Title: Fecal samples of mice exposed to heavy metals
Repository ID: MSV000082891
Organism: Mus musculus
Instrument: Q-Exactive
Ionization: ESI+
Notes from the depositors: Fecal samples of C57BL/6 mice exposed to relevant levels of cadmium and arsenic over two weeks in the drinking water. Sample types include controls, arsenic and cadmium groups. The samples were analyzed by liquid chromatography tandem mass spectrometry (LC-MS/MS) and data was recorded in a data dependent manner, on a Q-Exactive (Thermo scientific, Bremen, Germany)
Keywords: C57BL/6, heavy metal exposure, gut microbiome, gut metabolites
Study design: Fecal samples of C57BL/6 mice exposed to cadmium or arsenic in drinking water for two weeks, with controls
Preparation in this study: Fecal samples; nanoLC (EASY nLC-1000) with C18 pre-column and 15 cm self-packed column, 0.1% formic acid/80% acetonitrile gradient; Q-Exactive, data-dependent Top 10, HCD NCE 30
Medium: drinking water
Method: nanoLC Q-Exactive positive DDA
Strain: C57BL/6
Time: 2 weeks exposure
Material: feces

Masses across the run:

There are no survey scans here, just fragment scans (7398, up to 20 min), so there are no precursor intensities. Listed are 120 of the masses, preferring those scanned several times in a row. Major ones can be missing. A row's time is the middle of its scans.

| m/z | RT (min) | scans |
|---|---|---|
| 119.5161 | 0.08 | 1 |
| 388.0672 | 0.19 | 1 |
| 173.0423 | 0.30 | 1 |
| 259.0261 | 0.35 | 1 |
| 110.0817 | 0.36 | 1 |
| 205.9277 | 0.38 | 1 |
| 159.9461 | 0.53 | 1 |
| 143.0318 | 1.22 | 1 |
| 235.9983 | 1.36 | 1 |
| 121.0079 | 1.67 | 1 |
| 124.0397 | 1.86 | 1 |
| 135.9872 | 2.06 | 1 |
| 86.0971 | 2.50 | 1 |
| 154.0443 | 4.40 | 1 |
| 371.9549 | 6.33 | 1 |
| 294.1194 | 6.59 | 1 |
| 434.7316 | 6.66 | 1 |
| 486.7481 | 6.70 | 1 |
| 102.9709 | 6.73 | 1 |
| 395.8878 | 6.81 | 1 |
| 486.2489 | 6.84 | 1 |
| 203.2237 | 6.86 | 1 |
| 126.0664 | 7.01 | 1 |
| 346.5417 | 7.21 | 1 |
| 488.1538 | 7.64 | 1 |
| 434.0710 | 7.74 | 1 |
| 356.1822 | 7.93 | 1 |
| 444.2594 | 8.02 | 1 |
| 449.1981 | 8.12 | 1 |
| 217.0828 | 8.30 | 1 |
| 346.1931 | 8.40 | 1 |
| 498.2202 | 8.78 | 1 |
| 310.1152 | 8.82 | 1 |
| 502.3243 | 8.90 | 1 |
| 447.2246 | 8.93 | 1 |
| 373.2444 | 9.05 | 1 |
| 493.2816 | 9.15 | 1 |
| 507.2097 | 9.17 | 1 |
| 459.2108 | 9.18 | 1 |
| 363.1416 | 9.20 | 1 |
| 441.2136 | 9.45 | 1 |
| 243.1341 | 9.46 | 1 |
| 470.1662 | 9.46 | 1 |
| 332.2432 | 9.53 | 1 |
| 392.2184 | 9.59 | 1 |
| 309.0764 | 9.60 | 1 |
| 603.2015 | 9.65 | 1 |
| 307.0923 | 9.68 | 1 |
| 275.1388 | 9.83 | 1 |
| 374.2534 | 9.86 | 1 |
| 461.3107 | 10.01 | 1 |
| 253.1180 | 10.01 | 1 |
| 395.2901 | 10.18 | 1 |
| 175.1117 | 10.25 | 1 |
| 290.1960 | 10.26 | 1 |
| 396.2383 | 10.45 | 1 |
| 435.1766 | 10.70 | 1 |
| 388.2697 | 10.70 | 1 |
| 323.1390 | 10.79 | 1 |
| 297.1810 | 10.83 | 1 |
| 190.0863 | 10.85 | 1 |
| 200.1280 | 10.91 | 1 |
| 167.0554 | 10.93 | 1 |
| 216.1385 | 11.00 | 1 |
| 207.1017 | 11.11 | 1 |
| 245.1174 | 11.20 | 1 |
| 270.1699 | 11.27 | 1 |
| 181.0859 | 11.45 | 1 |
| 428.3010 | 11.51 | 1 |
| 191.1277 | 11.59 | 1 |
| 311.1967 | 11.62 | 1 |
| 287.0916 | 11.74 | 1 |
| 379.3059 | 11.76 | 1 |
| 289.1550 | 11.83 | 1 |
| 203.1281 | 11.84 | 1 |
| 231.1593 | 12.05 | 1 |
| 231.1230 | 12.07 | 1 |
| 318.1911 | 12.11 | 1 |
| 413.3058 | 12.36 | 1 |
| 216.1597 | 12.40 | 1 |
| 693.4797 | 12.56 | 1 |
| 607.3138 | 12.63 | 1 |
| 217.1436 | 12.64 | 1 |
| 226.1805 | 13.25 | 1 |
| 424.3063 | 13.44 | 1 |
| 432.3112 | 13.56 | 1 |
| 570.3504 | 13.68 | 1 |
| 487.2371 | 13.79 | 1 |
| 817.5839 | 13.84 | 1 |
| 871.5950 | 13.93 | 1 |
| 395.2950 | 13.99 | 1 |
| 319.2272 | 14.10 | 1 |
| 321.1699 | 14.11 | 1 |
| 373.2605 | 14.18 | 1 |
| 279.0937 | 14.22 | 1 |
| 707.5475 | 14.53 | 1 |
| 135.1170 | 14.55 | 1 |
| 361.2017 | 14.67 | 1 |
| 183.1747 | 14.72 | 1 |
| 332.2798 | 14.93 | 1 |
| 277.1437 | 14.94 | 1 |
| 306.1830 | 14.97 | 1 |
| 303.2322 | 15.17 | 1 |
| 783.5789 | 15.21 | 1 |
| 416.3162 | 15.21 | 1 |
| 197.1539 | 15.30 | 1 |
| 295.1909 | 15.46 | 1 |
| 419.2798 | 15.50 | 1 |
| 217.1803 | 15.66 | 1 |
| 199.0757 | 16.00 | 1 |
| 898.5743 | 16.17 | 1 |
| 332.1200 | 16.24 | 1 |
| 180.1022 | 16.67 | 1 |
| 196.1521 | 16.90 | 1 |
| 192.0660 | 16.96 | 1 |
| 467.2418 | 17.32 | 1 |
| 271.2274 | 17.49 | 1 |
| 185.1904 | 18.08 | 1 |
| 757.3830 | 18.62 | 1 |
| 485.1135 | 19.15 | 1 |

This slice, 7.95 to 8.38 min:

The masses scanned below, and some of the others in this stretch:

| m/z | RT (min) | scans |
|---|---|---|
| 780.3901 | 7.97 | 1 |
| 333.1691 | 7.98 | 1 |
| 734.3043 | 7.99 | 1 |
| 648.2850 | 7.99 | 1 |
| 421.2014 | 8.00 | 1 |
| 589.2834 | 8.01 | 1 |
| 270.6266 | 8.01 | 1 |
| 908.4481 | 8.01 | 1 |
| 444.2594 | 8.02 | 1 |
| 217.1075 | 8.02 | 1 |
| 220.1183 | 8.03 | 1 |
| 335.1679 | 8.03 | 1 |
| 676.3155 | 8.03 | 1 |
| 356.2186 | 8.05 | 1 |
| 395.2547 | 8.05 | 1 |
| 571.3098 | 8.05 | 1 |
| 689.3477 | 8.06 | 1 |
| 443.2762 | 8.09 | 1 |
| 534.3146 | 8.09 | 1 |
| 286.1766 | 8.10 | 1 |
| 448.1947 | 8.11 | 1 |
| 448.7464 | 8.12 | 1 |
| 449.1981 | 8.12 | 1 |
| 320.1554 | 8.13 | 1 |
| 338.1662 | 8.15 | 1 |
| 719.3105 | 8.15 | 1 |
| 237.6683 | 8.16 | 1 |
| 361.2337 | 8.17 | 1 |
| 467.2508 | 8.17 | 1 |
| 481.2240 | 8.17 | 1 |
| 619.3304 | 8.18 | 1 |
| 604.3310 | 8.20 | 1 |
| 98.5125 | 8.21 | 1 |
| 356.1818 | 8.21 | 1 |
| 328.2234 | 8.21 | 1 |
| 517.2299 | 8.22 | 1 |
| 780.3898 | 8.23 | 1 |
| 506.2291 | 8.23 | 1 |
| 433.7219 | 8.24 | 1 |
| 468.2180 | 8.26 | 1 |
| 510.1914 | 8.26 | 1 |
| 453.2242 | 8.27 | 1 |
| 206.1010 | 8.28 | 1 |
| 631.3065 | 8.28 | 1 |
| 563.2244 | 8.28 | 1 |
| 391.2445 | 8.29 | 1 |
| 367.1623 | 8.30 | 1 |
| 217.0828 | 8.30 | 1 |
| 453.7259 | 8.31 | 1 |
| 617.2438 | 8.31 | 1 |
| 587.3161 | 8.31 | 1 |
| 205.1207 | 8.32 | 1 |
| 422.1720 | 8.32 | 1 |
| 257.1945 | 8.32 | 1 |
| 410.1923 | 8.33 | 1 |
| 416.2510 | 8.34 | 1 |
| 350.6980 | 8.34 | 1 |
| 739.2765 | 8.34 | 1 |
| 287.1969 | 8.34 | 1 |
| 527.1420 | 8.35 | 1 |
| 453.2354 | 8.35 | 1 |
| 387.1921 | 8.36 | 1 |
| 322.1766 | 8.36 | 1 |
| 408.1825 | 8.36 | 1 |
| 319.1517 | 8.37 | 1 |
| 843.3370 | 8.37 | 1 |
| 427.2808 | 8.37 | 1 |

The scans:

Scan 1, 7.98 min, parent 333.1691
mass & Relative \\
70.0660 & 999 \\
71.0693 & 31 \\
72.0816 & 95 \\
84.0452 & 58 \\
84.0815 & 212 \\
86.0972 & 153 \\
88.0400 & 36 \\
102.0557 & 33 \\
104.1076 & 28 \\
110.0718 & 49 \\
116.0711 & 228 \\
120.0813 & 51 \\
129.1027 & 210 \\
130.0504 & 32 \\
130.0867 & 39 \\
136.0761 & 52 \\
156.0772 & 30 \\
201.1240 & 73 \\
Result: Small ions: 120.0813 C8H10N+, 116.0711 C5H10NO2+, 86.0972 C5H12N+, 84.0815 C5H10N+, 84.0452 C4H6NO+, 72.0816 C4H10N+, 70.0660 C4H8N+. Often a marker: 84.0815 (lysine or pipecolate immonium), 70.0660 (proline immonium); isomers are possible. No confident formula. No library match.

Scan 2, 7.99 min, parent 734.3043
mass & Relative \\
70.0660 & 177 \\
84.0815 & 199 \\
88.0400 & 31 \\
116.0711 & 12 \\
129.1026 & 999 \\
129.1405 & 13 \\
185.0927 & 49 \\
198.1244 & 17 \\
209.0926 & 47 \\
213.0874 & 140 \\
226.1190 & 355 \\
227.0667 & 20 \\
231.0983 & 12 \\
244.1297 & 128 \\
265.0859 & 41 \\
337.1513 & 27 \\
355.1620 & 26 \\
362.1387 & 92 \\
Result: The ion is C29H48N7O13S+. (p = 0.95). Class: Polypeptides.
Peak assignments: m/z 70.0660 C4H8N+; m/z 84.0815 C5H10N+; m/z 129.1026 C6H13N2O+; m/z 185.0927 C8H13N2O3+; m/z 209.0926 C10H13N2O3+; m/z 213.0874 C9H13N2O4+; m/z 226.1190 C10H16N3O3+; m/z 244.1297 C10H18N3O4+

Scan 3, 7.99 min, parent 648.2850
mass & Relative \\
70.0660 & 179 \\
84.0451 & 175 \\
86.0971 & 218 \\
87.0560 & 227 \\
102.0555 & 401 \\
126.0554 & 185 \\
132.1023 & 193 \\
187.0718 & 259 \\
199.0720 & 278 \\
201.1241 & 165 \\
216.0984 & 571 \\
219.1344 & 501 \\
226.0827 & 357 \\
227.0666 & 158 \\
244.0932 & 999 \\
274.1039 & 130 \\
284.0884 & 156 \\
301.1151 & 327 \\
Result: Likely formula C25H41N7O13 ([M+H]+, ion C25H42N7O13+). (p = 0.99). Class: Carboxylic acids and derivatives.
Peak assignments: m/z 70.0660 C4H8N+; m/z 84.0451 C4H6NO+; m/z 86.0971 C5H12N+; m/z 87.0560 C3H7N2O+; m/z 102.0555 C4H8NO2+; m/z 126.0554 C6H8NO2+; m/z 132.1023 C6H14NO2+; m/z 187.0718 C7H11N2O4+; m/z 199.0720 C8H11N2O4+; m/z 201.1241 C9H17N2O3+; m/z 216.0984 C8H14N3O4+; m/z 219.1344 C9H19N2O4+; m/z 226.0827 C9H12N3O4+; m/z 227.0666 C9H11N2O5+; m/z 244.0932 C9H14N3O5+; m/z 274.1039 C10H16N3O6+; m/z 284.0884 C11H14N3O6+

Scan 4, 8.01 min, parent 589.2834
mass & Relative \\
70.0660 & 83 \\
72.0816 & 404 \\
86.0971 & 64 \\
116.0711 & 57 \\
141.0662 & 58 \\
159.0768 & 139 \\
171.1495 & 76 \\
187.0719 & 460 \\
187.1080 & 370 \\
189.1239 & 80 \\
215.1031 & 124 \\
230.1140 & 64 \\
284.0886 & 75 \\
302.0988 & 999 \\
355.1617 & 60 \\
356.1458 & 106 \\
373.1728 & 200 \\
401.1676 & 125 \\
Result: Small ions: 159.0768 C6H11N2O3+, 141.0662 C6H9N2O2+, 116.0711 C5H10NO2+, 86.0971 C5H12N+, 72.0816 C4H10N+, 70.0660 C4H8N+. No confident formula. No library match.

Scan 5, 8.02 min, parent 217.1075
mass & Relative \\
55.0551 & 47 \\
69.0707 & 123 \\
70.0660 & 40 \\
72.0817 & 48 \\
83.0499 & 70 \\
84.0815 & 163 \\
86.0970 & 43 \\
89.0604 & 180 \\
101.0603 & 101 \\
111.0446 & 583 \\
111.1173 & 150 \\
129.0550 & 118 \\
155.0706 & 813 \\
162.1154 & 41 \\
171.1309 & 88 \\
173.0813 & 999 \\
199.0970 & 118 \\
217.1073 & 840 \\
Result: Level 4: C10H16O5 | [M+H]+.
Peak assignments: m/z 55.0551 C4H7+ (C6H10O5 lost); m/z 69.0707 C5H9+ (C5H8O5 lost); m/z 83.0499 C5H7O+ (C5H10O4 lost); m/z 89.0604 C4H9O2+ (C6H8O3 lost); m/z 101.0603 C5H9O2+ (C5H8O3 lost); m/z 111.0446 C6H7O2+ (C4H10O3 lost); m/z 111.1173 C8H15+ (C2H2O5 lost); m/z 129.0550 C6H9O3+ (C4H8O2 lost); m/z 155.0706 C8H11O3+ (C2H6O2 lost); m/z 173.0813 C8H13O4+ (C2H4O lost); m/z 199.0970 C10H15O4+ (H2O lost); m/z 217.1073 precursor

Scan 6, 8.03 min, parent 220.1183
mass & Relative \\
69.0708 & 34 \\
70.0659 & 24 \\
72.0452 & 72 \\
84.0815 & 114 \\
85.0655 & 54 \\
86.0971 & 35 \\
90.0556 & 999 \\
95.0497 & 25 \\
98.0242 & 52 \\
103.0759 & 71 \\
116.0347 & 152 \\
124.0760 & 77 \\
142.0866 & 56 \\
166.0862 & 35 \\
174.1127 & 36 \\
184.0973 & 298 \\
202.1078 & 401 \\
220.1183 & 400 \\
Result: C9H17NO5, seen as [M+H]+. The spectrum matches pantothenic acid, CC(C)(CO)C(O)C(=O)NCCC(=O)O (MSI level 2).
Peak assignments: m/z 69.0708 C5H9+ (C4H9NO5 lost); m/z 72.0452 C3H6NO+ (C6H12O4 lost); m/z 85.0655 C5H9O+ (C4H9NO4 lost); m/z 86.0971 C5H12N+ (C4H6O5 lost); m/z 90.0556 C3H8NO2+ (C6H10O3 lost); m/z 95.0497 C6H7O+; m/z 98.0242 C4H4NO2+; m/z 103.0759 C5H11O2+ from *C(O)C(C)(C)CO; m/z 116.0347 C4H6NO3+ from *C(=O)NCCC(=O)O; m/z 124.0760 C7H10NO+; m/z 142.0866 C7H12NO2+ (C2H6O3 lost); m/z 166.0862 C9H12NO2+ (3 H2O lost); m/z 174.1127 C8H16NO3+ (CH2O2 lost); m/z 184.0973 C9H14NO3+ (2 H2O lost); m/z 202.1078 C9H16NO4+ (H2O lost); m/z 220.1183 precursor

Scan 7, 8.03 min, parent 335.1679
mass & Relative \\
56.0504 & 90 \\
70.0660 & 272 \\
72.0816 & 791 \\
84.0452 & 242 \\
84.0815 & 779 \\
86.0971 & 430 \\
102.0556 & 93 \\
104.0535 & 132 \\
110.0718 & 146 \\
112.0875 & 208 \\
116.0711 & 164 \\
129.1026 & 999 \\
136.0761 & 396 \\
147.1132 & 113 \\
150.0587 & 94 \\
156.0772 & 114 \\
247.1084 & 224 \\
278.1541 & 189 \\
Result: Small ions: 156.0772 C6H10N3O2+, 147.1132 C6H15N2O2+, 116.0711 C5H10NO2+, 112.0875 C5H10N3+, 110.0718 C5H8N3+, 102.0556 C4H8NO2+, 86.0971 C5H12N+, 84.0815 C5H10N+, 84.0452 C4H6NO+, 72.0816 C4H10N+, 70.0660 C4H8N+, 56.0504 C3H6N+. Often a marker: 86.0971 (leucine or isoleucine immonium), 84.0815 (lysine or pipecolate immonium), 84.0452 (glutamate or glutamine fragment); isomers are possible. Candidate ion formulas, none certain: C11H23N6O6+ 0.12. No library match.

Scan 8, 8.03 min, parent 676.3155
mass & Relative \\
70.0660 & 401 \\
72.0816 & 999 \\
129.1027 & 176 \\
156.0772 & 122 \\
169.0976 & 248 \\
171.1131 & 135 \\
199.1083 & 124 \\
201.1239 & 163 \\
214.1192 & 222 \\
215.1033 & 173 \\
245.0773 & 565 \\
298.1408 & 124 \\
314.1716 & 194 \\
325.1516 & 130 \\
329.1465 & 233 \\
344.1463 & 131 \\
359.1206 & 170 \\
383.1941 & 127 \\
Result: Likely formula C27H45N7O13 ([M+H]+, ion C27H46N7O13+). (p = 0.95).
Peak assignments: m/z 70.0660 C4H8N+; m/z 72.0816 C4H10N+; m/z 129.1027 C6H13N2O+; m/z 156.0772 C6H10N3O2+; m/z 169.0976 C8H13N2O2+; m/z 171.1131 C8H15N2O2+; m/z 199.1083 C9H15N2O3+; m/z 201.1239 C9H17N2O3+; m/z 214.1192 C9H16N3O3+; m/z 215.1033 C9H15N2O4+; m/z 245.0773 C9H13N2O6+; m/z 298.1408 C13H20N3O5+; m/z 314.1716 C14H24N3O5+

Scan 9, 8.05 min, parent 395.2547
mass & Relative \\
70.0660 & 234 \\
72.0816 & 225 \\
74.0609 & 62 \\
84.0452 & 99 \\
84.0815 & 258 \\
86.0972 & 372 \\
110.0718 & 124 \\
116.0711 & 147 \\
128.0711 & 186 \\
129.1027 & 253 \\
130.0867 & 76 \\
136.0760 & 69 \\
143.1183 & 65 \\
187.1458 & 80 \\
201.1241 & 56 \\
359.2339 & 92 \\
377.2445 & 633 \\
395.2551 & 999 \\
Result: Tentative composition C21H35N2O5+. (p = 0.76).
Peak assignments: m/z 70.0660 C4H8N+; m/z 72.0816 C4H10N+; m/z 74.0609 C3H8NO+; m/z 84.0452 C4H6NO+; m/z 84.0815 C5H10N+; m/z 86.0972 C5H12N+; m/z 116.0711 C5H10NO2+; m/z 128.0711 C6H10NO2+; m/z 129.1027 C6H13N2O+; m/z 130.0867 C6H12NO2+; m/z 136.0760 C8H10NO+; m/z 143.1183 C7H15N2O+; m/z 187.1458 C9H19N2O2+; m/z 201.1241 C9H17N2O3+ (C12H18O2 lost); m/z 359.2339 C21H31N2O3+ (2 H2O lost); m/z 377.2445 C21H33N2O4+ (H2O lost); m/z 395.2551 precursor

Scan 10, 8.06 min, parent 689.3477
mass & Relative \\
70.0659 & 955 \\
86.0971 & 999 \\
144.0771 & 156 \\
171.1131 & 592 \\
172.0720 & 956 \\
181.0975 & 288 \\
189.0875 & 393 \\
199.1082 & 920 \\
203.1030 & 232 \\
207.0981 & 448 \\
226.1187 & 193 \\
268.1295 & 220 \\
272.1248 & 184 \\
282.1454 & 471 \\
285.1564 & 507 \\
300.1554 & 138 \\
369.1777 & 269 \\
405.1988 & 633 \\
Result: Small ions: 172.0720 C6H10N3O3+, 144.0771 C5H10N3O2+, 86.0971 C5H12N+, 70.0659 C4H8N+. Often a marker: 86.0971 (leucine or isoleucine immonium), 70.0659 (proline immonium); isomers are possible. No confident formula. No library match.

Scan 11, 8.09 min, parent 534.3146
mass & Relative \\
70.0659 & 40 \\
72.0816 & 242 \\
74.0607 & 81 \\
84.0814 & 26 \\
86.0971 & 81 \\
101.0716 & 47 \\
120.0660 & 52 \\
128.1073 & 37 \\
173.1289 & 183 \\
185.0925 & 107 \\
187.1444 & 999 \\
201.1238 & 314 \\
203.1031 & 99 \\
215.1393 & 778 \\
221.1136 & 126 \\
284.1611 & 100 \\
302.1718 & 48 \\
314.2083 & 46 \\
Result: Likely formula C23H43N5O9 ([M+H]+, ion C23H44N5O9+). (p = 0.98). Class: Carboxylic acids and derivatives.
Peak assignments: m/z 72.0816 C4H10N+; m/z 74.0607 C3H8NO+; m/z 86.0971 C5H12N+; m/z 101.0716 C4H9N2O+; m/z 120.0660 C4H10NO3+; m/z 173.1289 C8H17N2O2+; m/z 185.0925 C8H13N2O3+; m/z 187.1444 C9H19N2O2+; m/z 201.1238 C9H17N2O3+; m/z 203.1031 C8H15N2O4+; m/z 215.1393 C10H19N2O3+; m/z 221.1136 C8H17N2O5+; m/z 284.1611 C13H22N3O4+; m/z 302.1718 C13H24N3O5+; m/z 314.2083 C15H28N3O4+

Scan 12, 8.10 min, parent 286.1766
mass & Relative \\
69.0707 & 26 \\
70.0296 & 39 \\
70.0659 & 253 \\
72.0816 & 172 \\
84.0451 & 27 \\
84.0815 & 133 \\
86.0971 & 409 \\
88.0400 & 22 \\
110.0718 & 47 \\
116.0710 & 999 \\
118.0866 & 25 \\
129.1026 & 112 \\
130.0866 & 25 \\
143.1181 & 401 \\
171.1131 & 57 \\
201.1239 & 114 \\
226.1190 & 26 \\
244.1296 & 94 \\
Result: [M+H]+ of C13H23N3O4; a weak lead is Gly-Ile-Pro, CCC(C)C(NC(=O)CN)C(=O)N1CCCC1C(=O)O or something close to it. (p = 0.52).
Peak assignments: m/z 70.0659 C4H8N+; m/z 72.0816 C4H10N+; m/z 84.0815 C5H10N+; m/z 86.0971 C5H12N+; m/z 110.0718 C5H8N3+ (C8H16O4 lost); m/z 116.0710 C5H10NO2+ (C8H14N2O2 lost); m/z 129.1026 C6H13N2O+ (C7H11NO3 lost); m/z 143.1181 C7H15N2O+ (C6H9NO3 lost); m/z 171.1131 C8H15N2O2+ (C5H9NO2 lost); m/z 201.1239 C9H17N2O3+ (C4H7NO lost); m/z 244.1296 C10H18N3O4+ (C3H6 lost)
Ranked candidates for C13H23N3O4 [M+H]+: 0.41 Gly-Ile-Pro, CCC(C)C(NC(=O)CN)C(=O)N1CCCC1C(=O)O; 0.07 Gly-Leu-Pro, CC(C)CC(NC(=O)CN)C(=O)N1CCCC1C(=O)O; 0.52 other

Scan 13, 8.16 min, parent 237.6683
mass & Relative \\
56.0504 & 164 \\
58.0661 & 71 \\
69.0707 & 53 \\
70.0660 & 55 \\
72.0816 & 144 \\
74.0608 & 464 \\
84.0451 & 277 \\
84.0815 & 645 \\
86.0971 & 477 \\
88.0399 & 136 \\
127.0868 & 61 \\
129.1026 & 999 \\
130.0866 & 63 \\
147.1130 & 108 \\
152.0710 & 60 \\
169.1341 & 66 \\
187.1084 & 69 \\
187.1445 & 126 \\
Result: No confident formula. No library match.

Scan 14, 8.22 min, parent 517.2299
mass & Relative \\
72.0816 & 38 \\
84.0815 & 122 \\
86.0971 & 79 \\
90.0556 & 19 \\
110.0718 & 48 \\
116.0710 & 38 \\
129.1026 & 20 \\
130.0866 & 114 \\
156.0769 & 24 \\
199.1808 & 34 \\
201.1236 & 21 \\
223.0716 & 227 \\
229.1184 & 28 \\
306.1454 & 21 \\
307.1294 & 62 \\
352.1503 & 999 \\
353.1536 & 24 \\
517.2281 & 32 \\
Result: Small ions: 86.0971 C5H12N+, 84.0815 C5H10N+. No confident formula. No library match.

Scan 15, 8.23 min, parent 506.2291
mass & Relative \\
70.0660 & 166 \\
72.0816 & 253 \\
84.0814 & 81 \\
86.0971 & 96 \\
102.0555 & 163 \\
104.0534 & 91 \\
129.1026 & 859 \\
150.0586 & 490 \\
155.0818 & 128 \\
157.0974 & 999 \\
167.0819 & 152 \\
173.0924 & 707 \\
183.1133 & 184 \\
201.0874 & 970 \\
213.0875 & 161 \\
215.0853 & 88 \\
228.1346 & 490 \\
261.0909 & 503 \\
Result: Likely formula C20H35N5O8S ([M+H]+, ion C20H36N5O8S+). This scan alone may not settle the call. (p = 0.91).
Peak assignments: m/z 70.0660 C4H8N+; m/z 72.0816 C4H10N+; m/z 84.0814 C5H10N+; m/z 86.0971 C5H12N+; m/z 102.0555 C4H8NO2+; m/z 104.0534 C4H10NS+; m/z 129.1026 C6H13N2O+; m/z 150.0586 C5H12NO2S+; m/z 155.0818 C7H11N2O2+; m/z 157.0974 C7H13N2O2+; m/z 167.0819 C8H11N2O2+; m/z 173.0924 C7H13N2O3+; m/z 183.1133 C9H15N2O2+; m/z 201.0874 C8H13N2O4+; m/z 213.0875 C9H13N2O4+; m/z 215.0853 C9H15N2O2S+; m/z 228.1346 C10H18N3O3+

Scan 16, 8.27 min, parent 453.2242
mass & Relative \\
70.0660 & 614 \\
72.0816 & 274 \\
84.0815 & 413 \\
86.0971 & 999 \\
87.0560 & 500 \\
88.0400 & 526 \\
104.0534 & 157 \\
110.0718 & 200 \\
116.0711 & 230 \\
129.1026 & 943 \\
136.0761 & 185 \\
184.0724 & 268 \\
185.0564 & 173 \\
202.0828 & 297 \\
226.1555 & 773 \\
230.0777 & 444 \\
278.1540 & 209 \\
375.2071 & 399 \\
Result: Small ions: 116.0711 C5H10NO2+, 110.0718 C5H8N3+, 88.0400 C3H6NO2+, 87.0560 C3H7N2O+, 86.0971 C5H12N+, 84.0815 C5H10N+, 72.0816 C4H10N+, 70.0660 C4H8N+. Often a marker: 110.0718 (histidine immonium), 84.0815 (lysine or pipecolate immonium), 70.0660 (proline immonium); isomers are possible. No confident formula. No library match.

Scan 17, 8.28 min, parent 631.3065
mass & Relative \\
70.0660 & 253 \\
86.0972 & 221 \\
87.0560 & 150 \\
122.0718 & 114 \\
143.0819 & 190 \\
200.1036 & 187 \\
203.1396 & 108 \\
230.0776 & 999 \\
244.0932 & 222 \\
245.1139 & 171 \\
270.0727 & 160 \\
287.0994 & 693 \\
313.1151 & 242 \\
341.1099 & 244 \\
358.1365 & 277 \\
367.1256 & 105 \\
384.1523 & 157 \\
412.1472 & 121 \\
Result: Likely formula C25H42N8O11 ([M+H]+, ion C25H43N8O11+). (p = 0.77).
Peak assignments: m/z 70.0660 C4H8N+; m/z 86.0972 C5H12N+; m/z 87.0560 C3H7N2O+; m/z 122.0718 C6H8N3+; m/z 143.0819 C6H11N2O2+; m/z 200.1036 C8H14N3O3+; m/z 203.1396 C9H19N2O3+; m/z 230.0776 C8H12N3O5+; m/z 244.0932 C9H14N3O5+; m/z 245.1139 C10H17N2O5+; m/z 270.0727 C10H12N3O6+; m/z 412.1472 C16H22N5O8+

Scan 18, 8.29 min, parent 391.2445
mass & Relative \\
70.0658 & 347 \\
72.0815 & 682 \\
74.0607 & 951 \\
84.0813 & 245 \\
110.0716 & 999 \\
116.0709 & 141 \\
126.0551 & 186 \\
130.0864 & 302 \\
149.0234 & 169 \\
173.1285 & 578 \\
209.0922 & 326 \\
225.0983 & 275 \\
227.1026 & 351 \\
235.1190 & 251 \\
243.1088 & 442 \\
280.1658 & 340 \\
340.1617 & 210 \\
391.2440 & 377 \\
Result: Likely formula C18H34N2O7 ([M+H]+, ion C18H35N2O7+). (p = 0.89). Class: Carboxylic acids and derivatives. This scan alone may not settle the call.
Peak assignments: m/z 70.0658 C4H8N+; m/z 72.0815 C4H10N+; m/z 74.0607 C3H8NO+; m/z 84.0813 C5H10N+; m/z 116.0709 C5H10NO2+; m/z 126.0551 C6H8NO2+; m/z 130.0864 C6H12NO2+; m/z 149.0234 C8H5O3+; m/z 173.1285 C8H17N2O2+; m/z 209.0922 C10H13N2O3+; m/z 225.0983 C8H17O7+ (C10H18N2 lost); m/z 235.1190 C10H19O6+ (C8H16N2O lost); m/z 391.2440 precursor

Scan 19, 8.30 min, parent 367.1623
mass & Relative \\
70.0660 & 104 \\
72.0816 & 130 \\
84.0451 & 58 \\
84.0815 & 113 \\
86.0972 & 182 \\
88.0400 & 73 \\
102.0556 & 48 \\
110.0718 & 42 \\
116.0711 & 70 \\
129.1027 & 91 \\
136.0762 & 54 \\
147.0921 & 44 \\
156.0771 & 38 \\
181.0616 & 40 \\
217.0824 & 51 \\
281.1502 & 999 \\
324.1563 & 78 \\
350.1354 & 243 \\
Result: Tentative composition C16H23N4O6+. (p = 0.81).
Peak assignments: m/z 70.0660 C4H8N+; m/z 72.0816 C4H10N+; m/z 84.0451 C4H6NO+; m/z 84.0815 C5H10N+; m/z 86.0972 C5H12N+; m/z 88.0400 C3H6NO2+; m/z 102.0556 C4H8NO2+; m/z 110.0718 C5H8N3+; m/z 116.0711 C5H10NO2+; m/z 129.1027 C6H13N2O+; m/z 136.0762 C8H10NO+; m/z 147.0921 C9H11N2+; m/z 181.0616 C8H9N2O3+ (C8H14N2O3 lost); m/z 217.0824 C8H13N2O5+ (C8H10N2O lost); m/z 281.1502 C14H21N2O4+ (C2H2N2O2 lost); m/z 324.1563 C15H22N3O5+ (HNCO lost); m/z 350.1354 C16H20N3O6+ (NH3 lost)

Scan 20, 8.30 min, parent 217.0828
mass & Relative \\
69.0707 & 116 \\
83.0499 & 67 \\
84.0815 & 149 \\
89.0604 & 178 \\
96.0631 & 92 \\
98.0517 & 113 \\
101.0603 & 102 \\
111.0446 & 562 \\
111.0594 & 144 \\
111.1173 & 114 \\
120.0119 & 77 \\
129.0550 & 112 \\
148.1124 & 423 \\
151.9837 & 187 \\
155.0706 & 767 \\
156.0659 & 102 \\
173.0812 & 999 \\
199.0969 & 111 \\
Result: Tentative composition C8H13N2O5+. The call may need more than this one scan.

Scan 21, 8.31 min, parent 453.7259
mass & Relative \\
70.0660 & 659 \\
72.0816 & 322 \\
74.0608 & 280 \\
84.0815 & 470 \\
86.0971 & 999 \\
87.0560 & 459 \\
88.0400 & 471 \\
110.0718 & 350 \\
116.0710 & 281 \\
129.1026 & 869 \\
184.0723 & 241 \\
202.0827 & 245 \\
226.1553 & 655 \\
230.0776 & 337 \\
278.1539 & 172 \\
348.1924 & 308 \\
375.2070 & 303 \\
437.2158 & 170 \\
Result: Small ions: 116.0710 C5H10NO2+, 110.0718 C5H8N3+, 88.0400 C3H6NO2+, 87.0560 C3H7N2O+, 86.0971 C5H12N+, 84.0815 C5H10N+, 74.0608 C3H8NO+, 72.0816 C4H10N+, 70.0660 C4H8N+. Often a marker: 110.0718 (histidine immonium), 84.0815 (lysine or pipecolate immonium), 70.0660 (proline immonium); isomers are possible. No confident formula. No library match.

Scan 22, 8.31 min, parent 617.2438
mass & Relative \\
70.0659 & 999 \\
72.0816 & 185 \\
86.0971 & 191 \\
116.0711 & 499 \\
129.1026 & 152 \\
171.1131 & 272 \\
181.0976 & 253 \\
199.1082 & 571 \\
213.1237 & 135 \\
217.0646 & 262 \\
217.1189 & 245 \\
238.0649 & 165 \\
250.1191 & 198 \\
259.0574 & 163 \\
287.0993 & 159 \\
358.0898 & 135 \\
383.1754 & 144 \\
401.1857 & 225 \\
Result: Small ions: 116.0711 C5H10NO2+, 86.0971 C5H12N+, 72.0816 C4H10N+, 70.0659 C4H8N+. Often a marker: 86.0971 (leucine or isoleucine immonium), 70.0659 (proline immonium); isomers are possible. No confident formula. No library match.

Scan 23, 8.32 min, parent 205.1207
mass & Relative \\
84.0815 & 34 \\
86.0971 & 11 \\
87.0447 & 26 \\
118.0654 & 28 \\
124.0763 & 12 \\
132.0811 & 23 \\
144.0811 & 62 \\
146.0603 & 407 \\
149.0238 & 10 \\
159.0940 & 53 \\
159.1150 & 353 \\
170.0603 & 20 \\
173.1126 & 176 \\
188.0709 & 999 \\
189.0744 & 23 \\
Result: Tentative composition C9H13N6+. May be an in-source fragment. Some main peaks are unassigned, so the spectrum may be mixed.

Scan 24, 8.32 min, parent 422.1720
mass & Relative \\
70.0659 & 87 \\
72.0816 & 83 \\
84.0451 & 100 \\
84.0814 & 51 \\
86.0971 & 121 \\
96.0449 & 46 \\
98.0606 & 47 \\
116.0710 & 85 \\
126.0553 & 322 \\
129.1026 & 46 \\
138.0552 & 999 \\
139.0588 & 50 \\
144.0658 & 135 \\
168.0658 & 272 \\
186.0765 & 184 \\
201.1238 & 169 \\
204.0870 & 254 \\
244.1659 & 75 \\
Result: Candidate ion formulas, none certain: C23H24N3O5+ 0.56. Top candidate: [M+H]+ of C23H23N3O5. If C23H24N3O5+: fragments: 204.0870 C8H14NO5+, 201.1238 C9H17N2O3+, 186.0765 C8H12NO4+, 168.0658 C8H10NO3+, 144.0658 C6H10NO3+, 138.0552 C7H8NO2+, 129.1026 C6H13N2O+, 126.0553 C6H8NO2+, 116.0710 C5H10NO2+, 98.0606 C5H8NO+, 96.0449 C5H6NO+, 86.0971 C5H12N+, 84.0814 C5H10N+, 84.0451 C4H6NO+, 72.0816 C4H10N+, 70.0659 C4H8N+. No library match.

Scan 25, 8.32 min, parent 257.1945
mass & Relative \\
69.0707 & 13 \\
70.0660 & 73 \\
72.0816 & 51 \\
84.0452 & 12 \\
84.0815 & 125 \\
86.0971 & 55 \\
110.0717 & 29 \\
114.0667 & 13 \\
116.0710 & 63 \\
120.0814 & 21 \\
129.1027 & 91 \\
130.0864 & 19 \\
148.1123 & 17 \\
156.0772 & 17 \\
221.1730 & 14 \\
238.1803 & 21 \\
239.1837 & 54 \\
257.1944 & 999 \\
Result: Possibly a dimer of the ion at 129.1027. Losses from the precursor: H2O to 239.1837, 2 H2O to 221.1730. Small ions: 86.0971 C5H12N+, 72.0816 C4H10N+, 69.0707 C5H9+. Often a marker: 86.0971 (leucine or isoleucine immonium); isomers are possible. No confident formula. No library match.

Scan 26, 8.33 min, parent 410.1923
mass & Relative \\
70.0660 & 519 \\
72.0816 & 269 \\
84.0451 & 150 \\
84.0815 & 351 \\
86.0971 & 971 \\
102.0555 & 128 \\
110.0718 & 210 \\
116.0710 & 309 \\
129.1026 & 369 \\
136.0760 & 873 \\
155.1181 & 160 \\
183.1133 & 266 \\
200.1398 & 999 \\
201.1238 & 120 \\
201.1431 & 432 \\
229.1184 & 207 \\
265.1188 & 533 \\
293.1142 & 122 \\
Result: Likely formula C19H27N3O7 ([M+H]+, ion C19H28N3O7+). (p = 0.96).
Peak assignments: m/z 70.0660 C4H8N+; m/z 72.0816 C4H10N+; m/z 84.0451 C4H6NO+; m/z 84.0815 C5H10N+; m/z 86.0971 C5H12N+; m/z 102.0555 C4H8NO2+; m/z 110.0718 C5H8N3+; m/z 116.0710 C5H10NO2+; m/z 129.1026 C6H13N2O+; m/z 136.0760 C8H10NO+; m/z 155.1181 C8H15N2O+; m/z 183.1133 C9H15N2O2+; m/z 200.1398 C9H18N3O2+; m/z 201.1238 C9H17N2O3+; m/z 229.1184 C10H17N2O4+ (C9H11NO3 lost); m/z 265.1188 C13H17N2O4+ (C6H11NO3 lost); m/z 293.1142 C14H17N2O5+ (C5H11NO2 lost)
Ranked candidates for C19H27N3O7 [M+H]+: 0.14 Tyr-Glu-Val, CC(C)C(NC(=O)C(CCC(=O)O)NC(=O)C(N)Cc1ccc(O)cc1)C(=O)O; 0.05 Glu-Tyr-Val, CC(C)C(NC(=O)C(Cc1ccc(O)cc1)NC(=O)C(N)CCC(=O)O)C(=O)O; 0.81 other

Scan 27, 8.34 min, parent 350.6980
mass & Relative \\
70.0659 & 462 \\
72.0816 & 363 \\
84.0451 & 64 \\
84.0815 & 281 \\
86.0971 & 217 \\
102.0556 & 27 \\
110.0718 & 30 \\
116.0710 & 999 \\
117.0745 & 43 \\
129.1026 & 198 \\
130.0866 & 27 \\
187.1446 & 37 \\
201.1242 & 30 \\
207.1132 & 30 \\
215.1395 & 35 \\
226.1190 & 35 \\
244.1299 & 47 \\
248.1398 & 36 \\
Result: Small ions: 116.0710 C5H10NO2+, 86.0971 C5H12N+, 84.0815 C5H10N+, 84.0451 C4H6NO+, 72.0816 C4H10N+, 70.0659 C4H8N+. Often a marker: 86.0971 (leucine or isoleucine immonium), 84.0815 (lysine or pipecolate immonium), 70.0659 (proline immonium); isomers are possible. No confident formula. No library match.

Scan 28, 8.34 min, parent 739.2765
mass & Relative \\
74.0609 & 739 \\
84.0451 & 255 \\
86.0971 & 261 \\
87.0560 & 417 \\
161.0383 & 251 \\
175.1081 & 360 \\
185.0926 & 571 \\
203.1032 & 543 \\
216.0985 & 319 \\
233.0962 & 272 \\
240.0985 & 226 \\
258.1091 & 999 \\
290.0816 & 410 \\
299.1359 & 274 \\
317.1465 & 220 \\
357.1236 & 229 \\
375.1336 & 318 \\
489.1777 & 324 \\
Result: Likely formula C27H46N8O12S2 ([M+H]+, ion C27H47N8O12S2+). (p = 0.73).
Peak assignments: m/z 74.0609 C3H8NO+; m/z 84.0451 C4H6NO+; m/z 86.0971 C5H12N+; m/z 87.0560 C3H7N2O+; m/z 161.0383 C5H9N2O2S+; m/z 175.1081 C7H15N2O3+; m/z 203.1032 C8H15N2O4+; m/z 216.0985 C8H14N3O4+; m/z 240.0985 C10H14N3O4+; m/z 258.1091 C10H16N3O5+

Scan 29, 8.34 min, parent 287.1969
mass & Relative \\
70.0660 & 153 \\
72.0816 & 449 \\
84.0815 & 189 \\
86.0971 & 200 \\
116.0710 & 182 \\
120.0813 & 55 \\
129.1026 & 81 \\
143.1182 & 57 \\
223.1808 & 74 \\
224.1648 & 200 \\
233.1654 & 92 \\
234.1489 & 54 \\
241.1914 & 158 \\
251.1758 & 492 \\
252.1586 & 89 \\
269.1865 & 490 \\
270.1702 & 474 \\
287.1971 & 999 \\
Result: A weak lead: FA 10:2;O3 amide of putrescine, C14H26N2O4, [M+H]+. (p = 0.74).
Peak assignments: m/z 70.0660 C4H8N+; m/z 72.0816 C4H10N+; m/z 84.0815 C5H10N+; m/z 86.0971 C5H12N+; m/z 116.0710 C5H10NO2+ (C9H17NO2 lost); m/z 120.0813 C8H10N+; m/z 129.1026 C6H13N2O+ (C8H14O3 lost); m/z 143.1182 C7H15N2O+ (C7H12O3 lost); m/z 223.1808 C13H23N2O+ (CH2O2 + H2O lost); m/z 224.1648 C13H22NO2+ (CH5NO2 lost); m/z 233.1654 C14H21N2O+ (3 H2O lost); m/z 234.1489 C14H20NO2+ (2 H2O + NH3 lost); m/z 241.1914 C13H25N2O2+ (CH2O2 lost); m/z 251.1758 C14H23N2O2+ (2 H2O lost); m/z 269.1865 C14H25N2O3+ (H2O lost); m/z 270.1702 C14H24NO4+ (NH3 lost); m/z 287.1971 precursor

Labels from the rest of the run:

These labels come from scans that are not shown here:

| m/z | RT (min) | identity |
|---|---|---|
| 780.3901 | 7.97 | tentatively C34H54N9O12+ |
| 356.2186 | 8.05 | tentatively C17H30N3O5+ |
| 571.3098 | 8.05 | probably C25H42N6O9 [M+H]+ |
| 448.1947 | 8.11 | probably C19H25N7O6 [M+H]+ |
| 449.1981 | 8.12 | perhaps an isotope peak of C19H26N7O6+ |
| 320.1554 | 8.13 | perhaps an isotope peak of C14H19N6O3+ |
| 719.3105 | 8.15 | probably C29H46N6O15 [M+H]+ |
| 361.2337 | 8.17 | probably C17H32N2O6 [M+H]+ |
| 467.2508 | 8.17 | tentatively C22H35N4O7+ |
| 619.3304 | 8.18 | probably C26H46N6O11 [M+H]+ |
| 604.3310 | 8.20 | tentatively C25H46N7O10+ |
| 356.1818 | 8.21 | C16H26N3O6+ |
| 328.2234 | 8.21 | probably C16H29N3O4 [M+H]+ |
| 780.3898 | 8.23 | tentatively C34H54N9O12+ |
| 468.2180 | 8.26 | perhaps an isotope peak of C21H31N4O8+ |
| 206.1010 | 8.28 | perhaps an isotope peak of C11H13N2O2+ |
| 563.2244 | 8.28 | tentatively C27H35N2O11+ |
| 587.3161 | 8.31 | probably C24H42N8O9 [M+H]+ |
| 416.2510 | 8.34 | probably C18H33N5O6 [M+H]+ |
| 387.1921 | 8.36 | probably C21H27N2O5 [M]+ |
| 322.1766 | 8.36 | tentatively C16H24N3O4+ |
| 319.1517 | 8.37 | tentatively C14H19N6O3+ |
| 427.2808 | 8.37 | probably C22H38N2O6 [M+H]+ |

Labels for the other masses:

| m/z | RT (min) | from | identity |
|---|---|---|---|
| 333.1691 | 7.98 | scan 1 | unlabelled |
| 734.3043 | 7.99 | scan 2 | C29H48N7O13S+ |
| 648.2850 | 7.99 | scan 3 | probably C25H41N7O13 [M+H]+ |
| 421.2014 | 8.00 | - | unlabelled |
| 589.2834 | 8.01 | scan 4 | unlabelled |
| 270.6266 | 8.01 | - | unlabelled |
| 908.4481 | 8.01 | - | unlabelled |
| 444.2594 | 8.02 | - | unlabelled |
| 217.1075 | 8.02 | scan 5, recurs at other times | probably C10H16O5 [M+H]+ (perhaps background, or a peak's tail) |
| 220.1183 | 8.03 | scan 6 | putatively pantothenic acid, C9H17NO5 [M+H]+ |
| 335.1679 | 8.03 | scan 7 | unlabelled |
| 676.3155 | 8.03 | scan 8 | probably C27H45N7O13 [M+H]+ |
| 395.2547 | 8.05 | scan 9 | tentatively C21H35N2O5+ |
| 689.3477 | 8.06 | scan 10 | unlabelled |
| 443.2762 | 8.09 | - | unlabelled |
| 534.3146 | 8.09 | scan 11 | probably C23H43N5O9 [M+H]+ |
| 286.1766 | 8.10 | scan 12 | tentatively Gly-Ile-Pro or an isomer, C13H23N3O4 [M+H]+ |
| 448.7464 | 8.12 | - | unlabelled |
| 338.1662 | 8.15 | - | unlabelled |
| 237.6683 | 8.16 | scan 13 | unlabelled |
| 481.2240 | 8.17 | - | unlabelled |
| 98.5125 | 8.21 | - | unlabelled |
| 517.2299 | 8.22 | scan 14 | unlabelled |
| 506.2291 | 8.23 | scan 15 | probably C20H35N5O8S [M+H]+ |
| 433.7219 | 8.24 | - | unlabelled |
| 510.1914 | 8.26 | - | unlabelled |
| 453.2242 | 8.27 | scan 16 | unlabelled |
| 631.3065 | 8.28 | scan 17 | probably C25H42N8O11 [M+H]+ |
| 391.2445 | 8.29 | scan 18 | probably C18H34N2O7 [M+H]+ |
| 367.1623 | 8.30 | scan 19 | tentatively C16H23N4O6+ |
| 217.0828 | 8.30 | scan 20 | tentatively C8H13N2O5+ |
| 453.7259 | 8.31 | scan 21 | unlabelled |
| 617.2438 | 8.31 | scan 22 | unlabelled |
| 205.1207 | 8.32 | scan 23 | tentatively C9H13N6+ (the spectrum may be mixed) |
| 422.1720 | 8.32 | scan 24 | unlabelled |
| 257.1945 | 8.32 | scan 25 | unlabelled |
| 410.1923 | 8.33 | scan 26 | probably C19H27N3O7 [M+H]+ |
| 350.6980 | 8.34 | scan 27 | unlabelled |
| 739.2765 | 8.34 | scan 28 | probably C27H46N8O12S2 [M+H]+ |
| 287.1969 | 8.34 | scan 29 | tentatively FA 10:2;O3 amide of putrescine, C14H26N2O4 [M+H]+ |
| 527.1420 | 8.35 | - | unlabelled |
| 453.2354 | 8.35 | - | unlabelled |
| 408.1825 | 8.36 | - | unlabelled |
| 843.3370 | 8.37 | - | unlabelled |